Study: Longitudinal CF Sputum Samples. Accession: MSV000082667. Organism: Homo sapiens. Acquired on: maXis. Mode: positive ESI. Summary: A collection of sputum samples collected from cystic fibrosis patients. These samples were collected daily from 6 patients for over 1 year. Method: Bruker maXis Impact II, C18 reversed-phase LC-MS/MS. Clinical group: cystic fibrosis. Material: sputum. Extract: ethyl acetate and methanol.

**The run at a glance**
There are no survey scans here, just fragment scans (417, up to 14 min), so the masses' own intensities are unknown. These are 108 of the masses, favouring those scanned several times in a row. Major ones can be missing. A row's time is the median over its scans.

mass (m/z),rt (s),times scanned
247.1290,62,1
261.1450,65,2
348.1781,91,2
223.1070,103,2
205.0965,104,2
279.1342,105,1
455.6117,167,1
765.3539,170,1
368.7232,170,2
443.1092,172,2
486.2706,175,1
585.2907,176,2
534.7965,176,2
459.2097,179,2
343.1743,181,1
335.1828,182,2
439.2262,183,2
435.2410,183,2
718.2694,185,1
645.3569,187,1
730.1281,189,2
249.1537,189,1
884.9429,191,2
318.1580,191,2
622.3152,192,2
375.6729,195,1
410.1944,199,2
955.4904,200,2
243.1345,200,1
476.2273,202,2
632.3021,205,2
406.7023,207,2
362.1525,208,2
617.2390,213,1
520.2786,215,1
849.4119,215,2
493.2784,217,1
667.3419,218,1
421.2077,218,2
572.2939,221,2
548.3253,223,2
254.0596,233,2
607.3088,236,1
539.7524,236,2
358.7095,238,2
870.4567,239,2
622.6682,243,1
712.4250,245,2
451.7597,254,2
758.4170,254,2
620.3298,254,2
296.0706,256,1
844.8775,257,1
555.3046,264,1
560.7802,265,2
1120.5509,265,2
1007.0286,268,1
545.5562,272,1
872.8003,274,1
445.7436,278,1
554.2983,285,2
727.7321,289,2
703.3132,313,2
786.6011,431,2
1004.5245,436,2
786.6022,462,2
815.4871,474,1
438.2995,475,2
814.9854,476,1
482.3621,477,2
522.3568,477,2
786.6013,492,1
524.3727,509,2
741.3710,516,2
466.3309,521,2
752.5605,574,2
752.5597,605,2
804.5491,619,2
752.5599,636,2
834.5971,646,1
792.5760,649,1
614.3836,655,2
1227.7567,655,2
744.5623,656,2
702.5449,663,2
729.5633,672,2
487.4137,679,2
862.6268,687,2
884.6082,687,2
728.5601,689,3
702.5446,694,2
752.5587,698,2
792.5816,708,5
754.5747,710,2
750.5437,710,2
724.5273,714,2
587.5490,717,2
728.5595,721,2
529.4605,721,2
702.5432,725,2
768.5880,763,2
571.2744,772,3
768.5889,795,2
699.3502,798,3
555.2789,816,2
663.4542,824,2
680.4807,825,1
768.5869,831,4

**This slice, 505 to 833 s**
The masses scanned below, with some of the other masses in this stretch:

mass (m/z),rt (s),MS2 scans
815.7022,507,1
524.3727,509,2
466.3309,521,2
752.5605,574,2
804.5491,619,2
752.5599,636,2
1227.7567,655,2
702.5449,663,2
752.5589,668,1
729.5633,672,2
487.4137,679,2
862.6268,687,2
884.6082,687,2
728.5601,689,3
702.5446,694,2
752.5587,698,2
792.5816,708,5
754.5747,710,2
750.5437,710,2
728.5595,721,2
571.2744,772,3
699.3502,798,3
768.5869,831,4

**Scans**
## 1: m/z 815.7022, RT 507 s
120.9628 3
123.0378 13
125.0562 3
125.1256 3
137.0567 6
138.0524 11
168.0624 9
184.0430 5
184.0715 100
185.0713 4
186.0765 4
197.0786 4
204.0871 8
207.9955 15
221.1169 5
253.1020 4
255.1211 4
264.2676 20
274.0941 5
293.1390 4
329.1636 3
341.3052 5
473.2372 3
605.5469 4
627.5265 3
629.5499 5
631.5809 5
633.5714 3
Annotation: SM 42:1;O2, C47H95N2O6P, [M+H]+; sphingomyelin by its class-specific fragments.
Peaks:
264.2676 C18H34N+
221.1169 C13H17O3+
184.0715 C5H15NO4P+

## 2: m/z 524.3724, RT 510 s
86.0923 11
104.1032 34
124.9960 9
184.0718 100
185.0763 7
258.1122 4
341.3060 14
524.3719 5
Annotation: C26H54NO7P, seen as [M+H]+: LPC 18:0. Compound class: lysophosphatidylcholine.
Peaks:
524.3719 C26H55NO7P+ precursor
341.3060 C21H41O3+
184.0718 C5H15NO4P+

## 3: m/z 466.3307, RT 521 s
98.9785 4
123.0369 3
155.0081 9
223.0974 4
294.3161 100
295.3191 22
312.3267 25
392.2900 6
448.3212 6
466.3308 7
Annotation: Likely formula C23H48NO6P ([M+H]+, ion C23H49NO6P+). Confidence 0.96. Class: Glycerophospholipids.
Candidates for C23H48NO6P [M+H]+, with the chance of each:
CCCCCCCCC=CCCCCCCCCNCCOP(=O)(O)OCC(O)CO (in silico) (9%)
something else (91%)
Peaks:
466.3308 C23H49NO6P+ precursor
448.3212 C23H47NO5P+
392.2900 C20H43NO4P+
312.3267 C20H42NO+
294.3161 C20H40N+

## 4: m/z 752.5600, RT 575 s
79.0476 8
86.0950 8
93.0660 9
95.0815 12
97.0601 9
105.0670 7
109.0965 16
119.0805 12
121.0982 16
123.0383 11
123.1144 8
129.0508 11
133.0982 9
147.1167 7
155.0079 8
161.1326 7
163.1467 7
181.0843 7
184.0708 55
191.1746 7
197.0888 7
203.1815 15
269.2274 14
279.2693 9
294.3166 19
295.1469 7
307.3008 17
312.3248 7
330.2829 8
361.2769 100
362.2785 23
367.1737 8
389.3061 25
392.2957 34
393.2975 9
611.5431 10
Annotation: Ion formula C43H79NO7P+; adduct and structure open. Confidence 0.99. Class: Glycerophospholipids.
Peaks:
611.5431 C41H71O3+
392.2957 C27H38NO+
389.3061 C25H41O3+
312.3248 C20H42NO+
307.3008 C21H39O+
294.3166 C20H40N+
279.2693 C19H35O+
269.2274 C20H29+
181.0843 C10H13O3+
163.1467 C12H19+
161.1326 C12H17+
147.1167 C11H15+
86.0950 C5H12N+

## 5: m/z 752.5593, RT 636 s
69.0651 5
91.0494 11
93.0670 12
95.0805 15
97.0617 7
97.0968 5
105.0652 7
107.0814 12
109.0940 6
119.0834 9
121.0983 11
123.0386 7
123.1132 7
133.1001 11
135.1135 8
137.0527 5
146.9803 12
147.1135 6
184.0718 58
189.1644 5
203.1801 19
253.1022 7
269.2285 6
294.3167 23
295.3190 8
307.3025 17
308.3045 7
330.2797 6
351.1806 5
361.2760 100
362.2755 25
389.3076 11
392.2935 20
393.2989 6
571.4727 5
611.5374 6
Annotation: Ion formula C43H79NO7P+; adduct and structure open. Confidence 0.99. Class: Glycerophospholipids.
Peaks:
611.5374 C41H71O3+
571.4727 C37H63O4+
330.2797 C22H36NO+
294.3167 C20H40N+
253.1022 C20H13+
203.1801 C15H23+
189.1644 C14H21+
184.0718 C5H15NO4P+
133.1001 C10H13+

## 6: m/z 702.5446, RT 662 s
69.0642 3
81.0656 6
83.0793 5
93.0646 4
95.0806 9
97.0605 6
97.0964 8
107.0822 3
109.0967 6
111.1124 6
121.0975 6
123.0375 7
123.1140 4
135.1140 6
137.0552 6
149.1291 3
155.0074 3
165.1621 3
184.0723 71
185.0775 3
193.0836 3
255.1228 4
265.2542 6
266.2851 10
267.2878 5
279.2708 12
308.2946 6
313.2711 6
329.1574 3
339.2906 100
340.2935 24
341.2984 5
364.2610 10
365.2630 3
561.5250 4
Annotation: Ion formula C39H77NO7P+; adduct and structure open. Confidence 1.00. Class: Glycerophospholipids.
Peaks:
561.5250 C37H69O3+
313.2711 C19H37O3+
308.2946 C20H38NO+
266.2851 C18H36N+
265.2542 C18H33O+
184.0723 C5H15NO4P+

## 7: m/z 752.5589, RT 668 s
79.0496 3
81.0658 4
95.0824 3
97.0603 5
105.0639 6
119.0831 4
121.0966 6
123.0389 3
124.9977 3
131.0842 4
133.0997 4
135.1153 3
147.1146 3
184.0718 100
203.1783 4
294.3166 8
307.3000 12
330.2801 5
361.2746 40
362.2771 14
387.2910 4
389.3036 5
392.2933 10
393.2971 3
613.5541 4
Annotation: Likely formula C43H78NO7P ([M+H]+, ion C43H79NO7P+). Confidence 0.98. Class: Glycerophospholipids.
Peaks:
389.3036 C25H41O3+
361.2746 C23H37O3+
330.2801 C22H36NO+
307.3000 C21H39O+
294.3166 C20H40N+
203.1783 C15H23+
184.0718 C5H15NO4P+
131.0842 C10H11+

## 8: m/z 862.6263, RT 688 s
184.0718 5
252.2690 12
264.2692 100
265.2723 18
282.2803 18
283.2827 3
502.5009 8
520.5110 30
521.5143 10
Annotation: Hex2Cer 18:1;O2/16:0, C46H87NO13, [M+H]+ (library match). Belongs to dihexosylceramide.
Peaks:
520.5110 C34H66NO2+
502.5009 C34H64NO+
282.2803 C18H36NO+
264.2692 C18H34N+
252.2690 C17H34N+

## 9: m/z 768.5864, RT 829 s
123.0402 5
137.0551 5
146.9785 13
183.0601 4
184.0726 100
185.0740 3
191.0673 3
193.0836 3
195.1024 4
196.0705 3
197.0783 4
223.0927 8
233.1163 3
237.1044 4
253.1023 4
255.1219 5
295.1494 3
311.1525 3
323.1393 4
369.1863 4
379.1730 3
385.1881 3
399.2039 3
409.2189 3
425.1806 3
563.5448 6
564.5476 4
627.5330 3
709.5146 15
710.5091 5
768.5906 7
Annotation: Tentative composition C44H83NO7P+. Confidence 0.66.
Peaks:
768.5906 C44H83NO7P+ precursor
710.5091 C40H73NO7P+
709.5146 C41H74O7P+
195.1024 C11H15O3+
184.0726 C5H15NO4P+

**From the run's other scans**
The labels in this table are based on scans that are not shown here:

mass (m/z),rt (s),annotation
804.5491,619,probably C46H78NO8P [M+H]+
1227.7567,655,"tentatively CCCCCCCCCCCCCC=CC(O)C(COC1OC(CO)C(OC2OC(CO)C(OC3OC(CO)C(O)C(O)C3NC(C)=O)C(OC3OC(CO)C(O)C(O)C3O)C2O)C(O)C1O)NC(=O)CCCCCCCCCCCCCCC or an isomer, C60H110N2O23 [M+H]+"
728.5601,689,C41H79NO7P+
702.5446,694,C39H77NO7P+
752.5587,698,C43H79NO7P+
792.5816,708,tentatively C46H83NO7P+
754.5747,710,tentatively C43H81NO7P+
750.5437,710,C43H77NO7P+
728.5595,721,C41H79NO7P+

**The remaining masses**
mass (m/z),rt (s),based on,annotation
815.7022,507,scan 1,"SM 42:1;O2, C47H95N2O6P [M+H]+"
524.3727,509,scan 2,"putatively LPC 18:0, C26H54NO7P [M+H]+"
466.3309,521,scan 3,probably C23H48NO6P [M+H]+
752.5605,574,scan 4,C43H79NO7P+
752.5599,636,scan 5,C43H79NO7P+
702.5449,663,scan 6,C39H77NO7P+
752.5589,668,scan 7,probably C43H78NO7P [M+H]+
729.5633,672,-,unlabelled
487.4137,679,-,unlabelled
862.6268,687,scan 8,"putatively Hex2Cer 18:1;O2/16:0, C46H87NO13 [M+H]+"
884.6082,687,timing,probably [M+Na]+ of the molecule that gives 862.6268 (putatively Hex2Cer 18:1;O2/16:0)
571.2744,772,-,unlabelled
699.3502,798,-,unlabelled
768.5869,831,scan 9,tentatively C44H83NO7P+

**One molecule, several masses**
- At 687 s, 2 masses probably come from one molecule, putatively Hex2Cer 18:1;O2/16:0 (C46H87NO13): 862.6268 [M+H]+ and 884.6082 [M+Na]+.